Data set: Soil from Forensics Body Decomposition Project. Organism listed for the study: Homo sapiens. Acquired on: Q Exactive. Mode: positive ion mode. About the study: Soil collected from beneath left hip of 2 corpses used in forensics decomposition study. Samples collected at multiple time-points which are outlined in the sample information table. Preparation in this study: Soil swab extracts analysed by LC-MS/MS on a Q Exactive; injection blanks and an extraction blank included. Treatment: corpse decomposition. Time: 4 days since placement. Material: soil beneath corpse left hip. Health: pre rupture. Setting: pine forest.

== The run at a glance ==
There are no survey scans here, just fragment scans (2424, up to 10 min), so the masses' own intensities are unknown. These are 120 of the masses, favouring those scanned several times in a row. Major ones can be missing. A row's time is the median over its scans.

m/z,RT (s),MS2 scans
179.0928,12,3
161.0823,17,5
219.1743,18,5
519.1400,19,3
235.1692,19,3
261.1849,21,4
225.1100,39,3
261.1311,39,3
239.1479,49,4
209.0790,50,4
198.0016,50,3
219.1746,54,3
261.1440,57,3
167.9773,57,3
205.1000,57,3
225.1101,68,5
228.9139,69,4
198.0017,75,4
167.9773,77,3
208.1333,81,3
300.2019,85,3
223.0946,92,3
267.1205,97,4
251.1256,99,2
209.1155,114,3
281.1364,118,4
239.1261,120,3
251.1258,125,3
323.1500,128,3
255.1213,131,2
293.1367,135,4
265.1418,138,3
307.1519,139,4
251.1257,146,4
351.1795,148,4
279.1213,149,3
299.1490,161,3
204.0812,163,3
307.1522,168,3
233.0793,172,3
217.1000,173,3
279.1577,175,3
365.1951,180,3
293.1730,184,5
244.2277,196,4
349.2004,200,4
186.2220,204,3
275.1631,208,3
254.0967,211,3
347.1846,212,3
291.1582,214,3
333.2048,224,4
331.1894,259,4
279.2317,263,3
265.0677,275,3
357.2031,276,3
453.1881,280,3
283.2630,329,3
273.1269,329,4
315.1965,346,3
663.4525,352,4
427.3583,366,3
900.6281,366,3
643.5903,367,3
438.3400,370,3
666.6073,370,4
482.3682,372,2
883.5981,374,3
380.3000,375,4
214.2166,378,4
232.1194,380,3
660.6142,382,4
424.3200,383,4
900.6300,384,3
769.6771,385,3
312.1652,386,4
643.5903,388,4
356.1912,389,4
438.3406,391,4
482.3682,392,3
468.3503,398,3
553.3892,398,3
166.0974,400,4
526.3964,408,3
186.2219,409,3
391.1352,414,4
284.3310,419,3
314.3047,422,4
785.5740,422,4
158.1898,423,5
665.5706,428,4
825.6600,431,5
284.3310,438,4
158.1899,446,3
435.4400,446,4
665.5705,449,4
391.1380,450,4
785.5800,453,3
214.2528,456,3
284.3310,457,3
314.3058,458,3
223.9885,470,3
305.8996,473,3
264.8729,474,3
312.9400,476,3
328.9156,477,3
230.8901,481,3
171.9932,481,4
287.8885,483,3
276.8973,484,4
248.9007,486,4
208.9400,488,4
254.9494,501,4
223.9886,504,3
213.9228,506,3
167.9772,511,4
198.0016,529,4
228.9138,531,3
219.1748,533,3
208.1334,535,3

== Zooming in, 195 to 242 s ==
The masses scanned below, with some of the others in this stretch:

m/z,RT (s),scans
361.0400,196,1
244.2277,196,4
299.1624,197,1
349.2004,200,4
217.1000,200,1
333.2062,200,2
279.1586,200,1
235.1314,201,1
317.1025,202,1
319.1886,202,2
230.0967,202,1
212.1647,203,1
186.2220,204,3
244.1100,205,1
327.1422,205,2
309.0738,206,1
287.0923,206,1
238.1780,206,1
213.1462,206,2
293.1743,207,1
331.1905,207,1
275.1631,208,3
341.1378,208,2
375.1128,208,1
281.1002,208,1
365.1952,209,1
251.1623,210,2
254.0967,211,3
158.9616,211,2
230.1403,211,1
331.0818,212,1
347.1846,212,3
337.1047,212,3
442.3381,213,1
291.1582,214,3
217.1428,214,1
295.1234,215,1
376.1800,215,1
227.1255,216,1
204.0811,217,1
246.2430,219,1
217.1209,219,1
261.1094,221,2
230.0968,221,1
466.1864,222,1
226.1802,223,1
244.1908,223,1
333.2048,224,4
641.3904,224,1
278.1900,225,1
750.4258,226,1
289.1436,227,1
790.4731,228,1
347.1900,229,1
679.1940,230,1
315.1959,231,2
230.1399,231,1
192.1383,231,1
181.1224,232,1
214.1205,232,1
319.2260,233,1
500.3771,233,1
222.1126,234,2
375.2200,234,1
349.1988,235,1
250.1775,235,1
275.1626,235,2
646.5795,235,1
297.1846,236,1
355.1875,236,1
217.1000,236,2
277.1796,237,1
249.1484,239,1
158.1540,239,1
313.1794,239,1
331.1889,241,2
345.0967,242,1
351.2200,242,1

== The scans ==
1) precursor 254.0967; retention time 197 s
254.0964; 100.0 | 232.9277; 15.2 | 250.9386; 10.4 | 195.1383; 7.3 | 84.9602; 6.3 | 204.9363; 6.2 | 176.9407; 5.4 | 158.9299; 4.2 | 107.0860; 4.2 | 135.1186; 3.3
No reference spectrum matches. Formula: undetermined. Low-mass fragments fit 107.0860 C8H11+.

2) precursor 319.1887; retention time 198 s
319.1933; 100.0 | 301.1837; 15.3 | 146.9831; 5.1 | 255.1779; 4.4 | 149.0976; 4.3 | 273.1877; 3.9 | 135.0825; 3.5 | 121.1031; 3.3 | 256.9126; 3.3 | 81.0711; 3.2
Tentative composition C19H27O4+. A better scan would help confirm this.

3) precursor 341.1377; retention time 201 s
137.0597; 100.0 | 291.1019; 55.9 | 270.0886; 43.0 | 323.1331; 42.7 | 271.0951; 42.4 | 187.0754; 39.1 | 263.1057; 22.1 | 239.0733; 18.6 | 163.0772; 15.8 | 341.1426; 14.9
Tentatively pinoresinol, COc1cc(C2OCC3C(c4ccc(O)c(OC)c4)OCC23)ccc1O (C20H22O6, [M+H-H2O]+). Estimated probability 0.69.
Chance of each structure for C20H22O6 [M+H-H2O]+: pinoresinol, COc1cc(C2OCC3C(c4ccc(O)c(OC)c4)OCC23)ccc1O, p=0.69; COc1cc(C2c3cc(O)c(OC)cc3CC3C(O)OCC23)ccc1O, p=0.08; COc1cc(C2c3cc(O)c(OC)cc3C(O)C3COCC23)ccc1O, p=0.07; something else, p=0.16
Annotated peaks: 137.0597 = C8H9O2+; 187.0754 = C12H11O2+; 263.1057 = C18H15O2+ (loss of C2H6O3); 270.0886 = C16H14O4+•; 271.0951 = C16H15O4+ (loss of C4H6O); 291.1019 = C19H15O3+; 341.1426 = C20H21O5+ (precursor)

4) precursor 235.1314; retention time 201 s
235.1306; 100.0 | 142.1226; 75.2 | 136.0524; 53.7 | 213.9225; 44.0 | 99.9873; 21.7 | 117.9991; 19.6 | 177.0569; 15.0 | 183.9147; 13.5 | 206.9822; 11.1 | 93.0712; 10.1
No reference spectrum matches. Formula: undetermined. Low-mass fragments fit 93.0712 C7H9+.

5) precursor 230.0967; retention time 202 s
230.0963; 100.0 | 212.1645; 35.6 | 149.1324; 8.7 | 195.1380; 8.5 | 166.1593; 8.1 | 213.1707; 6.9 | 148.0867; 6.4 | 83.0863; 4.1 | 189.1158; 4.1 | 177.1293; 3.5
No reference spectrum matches. Formula: undetermined. Low-mass fragments fit 83.0863 C6H11+.

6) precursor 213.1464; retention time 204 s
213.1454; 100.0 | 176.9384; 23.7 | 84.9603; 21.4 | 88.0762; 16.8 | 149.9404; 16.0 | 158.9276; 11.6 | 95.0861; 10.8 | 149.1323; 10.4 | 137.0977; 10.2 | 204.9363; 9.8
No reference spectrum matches. Formula: undetermined. Low-mass fragments fit 149.1323 C11H17+.

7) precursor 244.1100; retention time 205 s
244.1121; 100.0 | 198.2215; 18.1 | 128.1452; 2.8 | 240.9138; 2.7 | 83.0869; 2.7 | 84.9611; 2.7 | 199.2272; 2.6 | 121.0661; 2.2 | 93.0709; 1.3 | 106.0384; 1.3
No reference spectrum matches. Formula: undetermined. Low-mass fragments fit 121.0661 C8H9O+, 93.0709 C7H9+, 83.0869 C6H11+.

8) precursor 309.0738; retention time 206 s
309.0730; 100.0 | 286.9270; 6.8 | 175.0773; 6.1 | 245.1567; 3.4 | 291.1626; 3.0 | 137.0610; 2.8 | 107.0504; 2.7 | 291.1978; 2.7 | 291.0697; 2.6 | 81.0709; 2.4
Tentative composition C16H14NaO5+.

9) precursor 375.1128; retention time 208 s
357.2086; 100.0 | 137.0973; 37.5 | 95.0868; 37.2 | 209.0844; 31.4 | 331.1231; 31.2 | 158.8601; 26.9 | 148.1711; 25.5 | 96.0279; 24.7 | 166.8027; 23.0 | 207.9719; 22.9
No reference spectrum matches. Formula: undetermined. Losses from the precursor: CO2 to 331.1231. Low-mass fragments fit 137.0973 C9H13O+, 95.0868 C7H11+.

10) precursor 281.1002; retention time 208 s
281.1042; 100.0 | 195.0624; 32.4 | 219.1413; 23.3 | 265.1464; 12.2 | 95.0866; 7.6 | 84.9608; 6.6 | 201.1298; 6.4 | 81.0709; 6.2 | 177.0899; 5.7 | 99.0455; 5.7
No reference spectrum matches. Formula: undetermined. Low-mass fragments fit 99.0455 C5H7O2+, 95.0866 C7H11+, 81.0709 C6H9+.

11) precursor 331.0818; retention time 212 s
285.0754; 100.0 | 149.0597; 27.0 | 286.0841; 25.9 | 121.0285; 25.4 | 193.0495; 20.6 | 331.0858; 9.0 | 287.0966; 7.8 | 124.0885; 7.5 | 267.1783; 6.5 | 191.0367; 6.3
The ion is C17H15O7+. Estimated probability 0.99.
Annotated peaks: 121.0285 = C7H5O2+; 149.0597 = C9H9O2+; 193.0495 = C10H9O4+; 285.0754 = C16H13O5+ (loss of CH2O2); 286.0841 = C16H14O5+•; 331.0858 = C17H15O7+ (precursor)

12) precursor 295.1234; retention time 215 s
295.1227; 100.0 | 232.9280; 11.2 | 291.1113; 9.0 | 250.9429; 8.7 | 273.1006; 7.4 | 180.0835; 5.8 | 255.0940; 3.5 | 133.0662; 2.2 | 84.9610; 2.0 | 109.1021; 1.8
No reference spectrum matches. Formula: undetermined. Low-mass fragments fit 109.1021 C8H13+.

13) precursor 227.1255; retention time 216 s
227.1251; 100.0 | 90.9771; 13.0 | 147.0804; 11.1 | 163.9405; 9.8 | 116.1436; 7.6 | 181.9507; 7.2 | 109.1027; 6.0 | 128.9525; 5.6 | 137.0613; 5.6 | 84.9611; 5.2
Tentative composition C10H20NaO4+. The call may need more than this one scan.

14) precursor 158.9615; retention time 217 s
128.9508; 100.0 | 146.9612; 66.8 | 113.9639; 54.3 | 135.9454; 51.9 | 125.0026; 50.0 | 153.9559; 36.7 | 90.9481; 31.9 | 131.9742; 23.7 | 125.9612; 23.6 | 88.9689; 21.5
Reads as salt cluster ion. Estimated probability 0.80.

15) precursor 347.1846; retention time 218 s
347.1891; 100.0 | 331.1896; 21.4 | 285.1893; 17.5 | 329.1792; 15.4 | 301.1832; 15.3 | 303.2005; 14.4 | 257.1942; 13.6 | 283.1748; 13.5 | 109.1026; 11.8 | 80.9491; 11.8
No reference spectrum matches. Formula: undetermined. Low-mass fragments fit 109.1026 C8H13+.

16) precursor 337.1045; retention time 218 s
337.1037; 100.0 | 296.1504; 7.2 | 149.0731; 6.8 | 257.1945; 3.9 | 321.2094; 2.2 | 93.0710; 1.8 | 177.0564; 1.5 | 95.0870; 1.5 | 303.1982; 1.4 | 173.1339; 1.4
Tentative composition C18H18NaO5+. A better scan would help confirm this.

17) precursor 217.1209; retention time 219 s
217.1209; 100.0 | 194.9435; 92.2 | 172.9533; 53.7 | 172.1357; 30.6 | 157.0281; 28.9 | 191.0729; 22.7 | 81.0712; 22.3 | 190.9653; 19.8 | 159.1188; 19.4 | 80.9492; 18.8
Tentative composition C12H18NaO2+. Another ion of the same compound would help confirm this.

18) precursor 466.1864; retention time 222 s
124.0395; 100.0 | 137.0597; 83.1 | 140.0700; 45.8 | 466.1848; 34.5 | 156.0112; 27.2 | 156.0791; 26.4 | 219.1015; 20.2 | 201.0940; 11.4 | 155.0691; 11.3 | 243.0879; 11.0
Likely formula C26H27NO7 ([M+H]+, ion C26H28NO7+). Estimated probability 0.93.
Chance of each structure for C26H27NO7 [M+H]+: COc1cc(CC2COC(c3ccc(O)c(OC)c3)C2COC(=O)c2cccnc2)ccc1O (in silico), p=0.13; something else, p=0.87
Annotated peaks: 124.0395 = C6H6NO2+; 137.0597 = C8H9O2+; 140.0700 = C7H10NO2+; 219.1015 = C13H15O3+; 243.0879 = C11H15O6+; 466.1848 = C26H28NO7+ (precursor)

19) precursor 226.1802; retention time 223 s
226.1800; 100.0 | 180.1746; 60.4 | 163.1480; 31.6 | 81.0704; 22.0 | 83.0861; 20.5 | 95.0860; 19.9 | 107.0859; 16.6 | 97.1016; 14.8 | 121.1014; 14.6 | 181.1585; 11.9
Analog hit: Brassylic acid | O=C(O)CCCCCCCCCCCC(=O)O | [M+H-H2O]+ | delta -0.9840 | +HN -O. Ion formula C13H24NO2+. Probably O replaced by NH (such as acid to amide); the site is not known. The link is tentative.
Annotated peaks: 81.0704 = C6H9+; 83.0861 = C6H11+; 95.0860 = C7H11+; 97.1016 = C7H13+; 107.0859 = C8H11+; 121.1014 = C9H13+; 163.1480 = C12H19+ (loss of CH5NO2); 180.1746 = C12H22N+ (loss of CH2O2); 181.1585 = C12H21O+ (loss of CH3NO); 226.1800 = C13H24NO2+ (precursor)

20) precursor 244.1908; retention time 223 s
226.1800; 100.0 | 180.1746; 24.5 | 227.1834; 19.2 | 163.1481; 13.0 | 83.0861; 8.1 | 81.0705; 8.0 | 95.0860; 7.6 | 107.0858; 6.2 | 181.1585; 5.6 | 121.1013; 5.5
Likely formula C13H25NO3 ([M+H]+, ion C13H26NO3+). Estimated probability 0.97.
Chance of each structure for C13H25NO3 [M+H]+: 13-amino-13-oxotridecanoic acid, NC(=O)CCCCCCCCCCCC(=O)O (in silico), p=0.21; something else, p=0.79
Annotated peaks: 81.0705 = C6H9+; 83.0861 = C6H11+; 95.0860 = C7H11+; 107.0858 = C8H11+; 121.1013 = C9H13+; 163.1481 = C12H19+; 180.1746 = C12H22N+ (loss of CH2O2 + H2O); 181.1585 = C12H21O+ (loss of CH5NO2); 226.1800 = C13H24NO2+ (loss of H2O)

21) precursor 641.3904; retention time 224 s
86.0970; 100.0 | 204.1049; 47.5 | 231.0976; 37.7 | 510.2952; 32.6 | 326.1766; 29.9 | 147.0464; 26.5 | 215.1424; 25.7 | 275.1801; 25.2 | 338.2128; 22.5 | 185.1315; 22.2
Likely formula C30H52N6O9 ([M+H]+, ion C30H53N6O9+). Estimated probability 0.94.
Annotated peaks: 86.0970 = C5H12N+; 231.0976 = C9H15N2O5+; 275.1801 = C21H23+; 326.1766 = C20H24NO3+; 338.2128 = C22H28NO2+

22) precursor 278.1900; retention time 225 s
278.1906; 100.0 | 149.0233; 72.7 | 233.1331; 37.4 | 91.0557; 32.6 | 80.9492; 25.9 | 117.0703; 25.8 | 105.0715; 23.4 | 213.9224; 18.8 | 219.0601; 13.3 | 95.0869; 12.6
The ion is C20H24N+.

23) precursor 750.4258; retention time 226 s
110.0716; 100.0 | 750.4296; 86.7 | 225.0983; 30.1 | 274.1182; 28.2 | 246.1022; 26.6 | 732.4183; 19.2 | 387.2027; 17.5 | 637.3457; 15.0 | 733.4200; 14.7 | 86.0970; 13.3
Best formula C47H54F3N3O2 as [M+H]+; not identified further.
Annotated peaks: 86.0970 = C5H12N+; 246.1022 = C16H12N3+; 387.2027 = C23H26F3N2+; 637.3457 = C41H44F3N2O+; 732.4183 = C47H53F3N3O+ (loss of H2O); 733.4200 = C47H54F3N3O+•; 750.4296 = C47H55F3N3O2+ (precursor)

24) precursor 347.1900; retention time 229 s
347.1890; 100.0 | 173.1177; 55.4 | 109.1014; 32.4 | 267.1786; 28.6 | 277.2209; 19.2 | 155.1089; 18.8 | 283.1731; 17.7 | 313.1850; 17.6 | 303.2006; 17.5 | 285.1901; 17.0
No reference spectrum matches. Ranked ion formulas (unconfirmed): C17H31O5S+ 0.12. Losses from the precursor: CO2 to 303.2006, CH2O2 + H2O to 283.1731. Low-mass fragments fit 109.1014 C8H13+.

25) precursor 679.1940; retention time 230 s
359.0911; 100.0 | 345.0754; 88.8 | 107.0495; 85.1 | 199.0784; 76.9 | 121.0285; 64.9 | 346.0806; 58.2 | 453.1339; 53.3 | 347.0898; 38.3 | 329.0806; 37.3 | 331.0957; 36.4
Likely formula C42H30O9 ([M+H]+, ion C42H31O9+). Estimated probability 0.82. Class: 2-arylbenzofuran flavonoids.
Chance of each structure for C42H30O9 [M+H]+: alpha-Viniferin, Oc1ccc(C2Oc3cc(O)cc4c3C2c2cc(O)cc3c2C(c2cc(O)cc5c2C4C(c2ccc(O)cc2)O5)C(c2ccc(O)cc2)O3)cc1, p=0.06; Oc1ccc(-c2oc3cc(O)c4c5c3c2-c2cc(O)cc(O)c2C(c2ccc(O)cc2)C5C(c2cc(O)cc(O)c2)C4c2ccc(O)cc2)cc1 (in silico), p=0.04; something else, p=0.90
Annotated peaks: 107.0495 = C7H7O+; 121.0285 = C7H5O2+; 329.0806 = C21H13O4+; 331.0957 = C21H15O4+; 345.0754 = C21H13O5+; 347.0898 = C21H15O5+; 359.0911 = C22H15O5+; 453.1339 = C28H21O6+

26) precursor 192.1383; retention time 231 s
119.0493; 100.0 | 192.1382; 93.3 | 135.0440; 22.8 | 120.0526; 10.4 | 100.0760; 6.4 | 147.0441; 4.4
The ion is C12H18NO+. Estimated probability 1.00. Class: Benzene and substituted derivatives.
Annotated peaks: 100.0760 = C5H10NO+ (loss of C7H8); 119.0493 = C8H7O+ (loss of C4H11N); 192.1382 = C12H18NO+ (precursor)

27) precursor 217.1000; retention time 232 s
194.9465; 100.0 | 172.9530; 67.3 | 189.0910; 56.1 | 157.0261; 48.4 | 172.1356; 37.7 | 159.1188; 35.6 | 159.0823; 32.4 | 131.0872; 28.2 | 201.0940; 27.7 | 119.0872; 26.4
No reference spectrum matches. Formula: undetermined.

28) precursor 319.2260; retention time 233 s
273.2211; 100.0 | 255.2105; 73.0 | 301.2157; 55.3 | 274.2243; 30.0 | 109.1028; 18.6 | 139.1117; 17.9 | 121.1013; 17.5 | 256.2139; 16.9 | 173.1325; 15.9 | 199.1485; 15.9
Formula C20H30O3, ion [M+H]+. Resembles Steviol (C=C1CC23CCC4C(C)(C(=O)O)CCCC4(C)C2CCC1(O)C3) but not peak for peak; possibly an isomer.
Annotated peaks: 121.1013 = C9H13+; 139.1117 = C9H15O+; 173.1325 = C13H17+; 199.1485 = C15H19+; 255.2105 = C19H27+ (loss of CH2O2 + H2O); 273.2211 = C19H29O+ (loss of CH2O2); 301.2157 = C20H29O2+ (loss of H2O)

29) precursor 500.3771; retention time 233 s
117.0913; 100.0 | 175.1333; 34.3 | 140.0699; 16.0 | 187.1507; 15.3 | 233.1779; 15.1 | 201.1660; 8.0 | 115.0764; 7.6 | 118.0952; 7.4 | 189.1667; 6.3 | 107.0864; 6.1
Tentatively PPG (8), CC(O)COC(C)COC(C)COC(C)COC(C)COC(C)COC(C)COC(C)CO (C24H50O9, [M+NH4]+). A better scan would help confirm this. Estimated probability 0.53.
Chance of each structure for C24H50O9 [M+NH4]+: PPG (8), CC(O)COC(C)COC(C)COC(C)COC(C)COC(C)COC(C)COC(C)CO, p=0.53; something else, p=0.47
Annotated peaks: 107.0864 = C8H11+; 115.0764 = C6H11O2+; 117.0913 = C6H13O2+; 175.1333 = C9H19O3+; 233.1779 = C15H23NO+•

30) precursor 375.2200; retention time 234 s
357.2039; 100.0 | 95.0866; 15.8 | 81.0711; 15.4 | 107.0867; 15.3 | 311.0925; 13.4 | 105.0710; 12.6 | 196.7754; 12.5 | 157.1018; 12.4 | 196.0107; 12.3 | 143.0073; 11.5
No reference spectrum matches. Formula: undetermined. Low-mass fragments fit 157.1018 C12H13+, 107.0867 C8H11+, 105.0710 C8H9+, 95.0866 C7H11+, 81.0711 C6H9+.

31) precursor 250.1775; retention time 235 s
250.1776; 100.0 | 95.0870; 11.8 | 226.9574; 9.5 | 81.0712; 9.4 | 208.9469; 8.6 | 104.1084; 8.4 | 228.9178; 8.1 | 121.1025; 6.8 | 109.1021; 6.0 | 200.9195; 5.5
The ion is C13H25NNaO2+. Another ion of the same compound would help confirm this.

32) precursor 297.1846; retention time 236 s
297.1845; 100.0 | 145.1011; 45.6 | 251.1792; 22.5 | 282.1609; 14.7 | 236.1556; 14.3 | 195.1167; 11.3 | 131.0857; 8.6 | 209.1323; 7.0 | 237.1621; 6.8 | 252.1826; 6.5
The ion is C20H25O2+. Estimated probability 1.00.
Annotated peaks: 131.0857 = C10H11+; 145.1011 = C11H13+; 195.1167 = C15H15+; 209.1323 = C16H17+ (loss of C4H8O2); 236.1556 = C18H20+•; 251.1792 = C19H23+ (loss of CH2O2); 282.1609 = C19H22O2+•; 297.1845 = C20H25O2+ (precursor)

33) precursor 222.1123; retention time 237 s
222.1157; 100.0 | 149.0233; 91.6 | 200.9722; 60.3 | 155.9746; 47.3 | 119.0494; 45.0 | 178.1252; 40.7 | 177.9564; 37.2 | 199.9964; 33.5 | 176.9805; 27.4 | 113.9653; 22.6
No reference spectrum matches. Formula: undetermined.

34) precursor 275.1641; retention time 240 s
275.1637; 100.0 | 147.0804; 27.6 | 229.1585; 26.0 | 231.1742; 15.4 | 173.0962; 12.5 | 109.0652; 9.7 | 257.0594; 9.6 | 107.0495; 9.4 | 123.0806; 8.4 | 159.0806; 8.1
Likely formula C17H22O3 ([M+H]+, ion C17H23O3+). Estimated probability 0.96.
Chance of each structure for C17H22O3 [M+H]+: Podocarpic acid, CC1(C(=O)O)CCCC2(C)c3cc(O)ccc3CCC12, p=0.23; CC1(C(=O)O)CCCC2(C)C3C=CC(=O)C=C3CCC12 (in silico), p=0.03; something else, p=0.74
Annotated peaks: 107.0495 = C7H7O+; 109.0652 = C7H9O+; 123.0806 = C8H11O+; 147.0804 = C10H11O+; 159.0806 = C11H11O+; 173.0962 = C12H13O+; 229.1585 = C16H21O+ (loss of CH2O2); 231.1742 = C16H23O+ (loss of CO2); 275.1637 = C17H23O3+ (precursor)

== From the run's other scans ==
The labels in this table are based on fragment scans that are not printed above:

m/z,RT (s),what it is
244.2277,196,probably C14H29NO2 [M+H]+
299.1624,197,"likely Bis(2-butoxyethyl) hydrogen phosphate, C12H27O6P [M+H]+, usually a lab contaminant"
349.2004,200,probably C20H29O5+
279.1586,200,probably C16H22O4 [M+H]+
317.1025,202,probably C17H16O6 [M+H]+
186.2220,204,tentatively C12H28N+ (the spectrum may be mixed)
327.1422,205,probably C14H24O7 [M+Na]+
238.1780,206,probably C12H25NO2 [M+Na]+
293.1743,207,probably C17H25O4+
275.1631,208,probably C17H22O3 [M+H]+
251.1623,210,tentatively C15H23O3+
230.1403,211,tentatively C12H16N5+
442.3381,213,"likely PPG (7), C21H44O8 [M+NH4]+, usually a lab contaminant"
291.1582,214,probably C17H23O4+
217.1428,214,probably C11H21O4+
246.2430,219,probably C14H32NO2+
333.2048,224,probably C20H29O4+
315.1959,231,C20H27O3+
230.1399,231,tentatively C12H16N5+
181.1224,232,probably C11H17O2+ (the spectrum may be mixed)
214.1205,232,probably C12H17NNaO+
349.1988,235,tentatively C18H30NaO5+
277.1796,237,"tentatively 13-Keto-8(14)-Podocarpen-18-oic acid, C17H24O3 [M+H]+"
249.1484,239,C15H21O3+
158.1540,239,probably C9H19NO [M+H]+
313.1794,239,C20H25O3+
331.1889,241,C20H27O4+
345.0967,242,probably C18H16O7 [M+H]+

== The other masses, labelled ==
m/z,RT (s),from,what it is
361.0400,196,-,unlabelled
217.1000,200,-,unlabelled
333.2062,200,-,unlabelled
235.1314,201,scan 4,unlabelled
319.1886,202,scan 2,tentatively C19H27O4+
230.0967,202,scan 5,unlabelled
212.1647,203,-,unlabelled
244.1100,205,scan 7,unlabelled
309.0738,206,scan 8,tentatively C16H14NaO5+
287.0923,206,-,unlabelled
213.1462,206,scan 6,unlabelled
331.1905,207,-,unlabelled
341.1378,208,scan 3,"tentatively pinoresinol, C20H22O6 [M+H-H2O]+"
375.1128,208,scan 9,unlabelled
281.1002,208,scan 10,unlabelled
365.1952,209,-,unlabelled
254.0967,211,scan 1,unlabelled
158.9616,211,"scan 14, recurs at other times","probably a salt cluster ion (perhaps background, or a peak's tail)"
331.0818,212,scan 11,C17H15O7+
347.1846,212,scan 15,unlabelled
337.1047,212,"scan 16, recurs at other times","tentatively C18H18NaO5+ (perhaps background, or a peak's tail)"
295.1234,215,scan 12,unlabelled
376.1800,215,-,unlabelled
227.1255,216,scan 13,tentatively C10H20NaO4+
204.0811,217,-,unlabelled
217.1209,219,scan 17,tentatively C12H18NaO2+
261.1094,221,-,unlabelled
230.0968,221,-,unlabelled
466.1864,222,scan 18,probably C26H27NO7 [M+H]+
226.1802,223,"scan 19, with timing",probably [M+H-H2O]+ of the molecule that gives 244.1908 (C13H25NO3)
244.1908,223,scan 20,probably C13H25NO3 [M+H]+
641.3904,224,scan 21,probably C30H52N6O9 [M+H]+
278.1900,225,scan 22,probably C20H24N+
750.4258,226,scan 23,probably C47H54F3N3O2 [M+H]+
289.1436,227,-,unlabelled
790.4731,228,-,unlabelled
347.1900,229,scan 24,unlabelled
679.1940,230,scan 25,probably C42H30O9 [M+H]+
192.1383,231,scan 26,C12H18NO+
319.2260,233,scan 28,"tentatively Steviol or an isomer, C20H30O3 [M+H]+"
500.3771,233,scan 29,"tentatively PPG (8), C24H50O9 [M+NH4]+, usually a lab contaminant"
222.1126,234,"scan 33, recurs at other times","unlabelled (perhaps background, or a peak's tail)"
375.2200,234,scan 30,unlabelled
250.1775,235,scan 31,probably C13H25NNaO2+
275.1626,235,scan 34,probably C17H22O3 [M+H]+
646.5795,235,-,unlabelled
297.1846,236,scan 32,C20H25O2+
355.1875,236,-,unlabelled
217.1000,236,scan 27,unlabelled
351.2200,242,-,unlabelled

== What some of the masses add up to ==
- At 223 s, 2 masses probably come from one molecule, C13H25NO3: 244.1908 [M+H]+ and 226.1802 [M+H-H2O]+.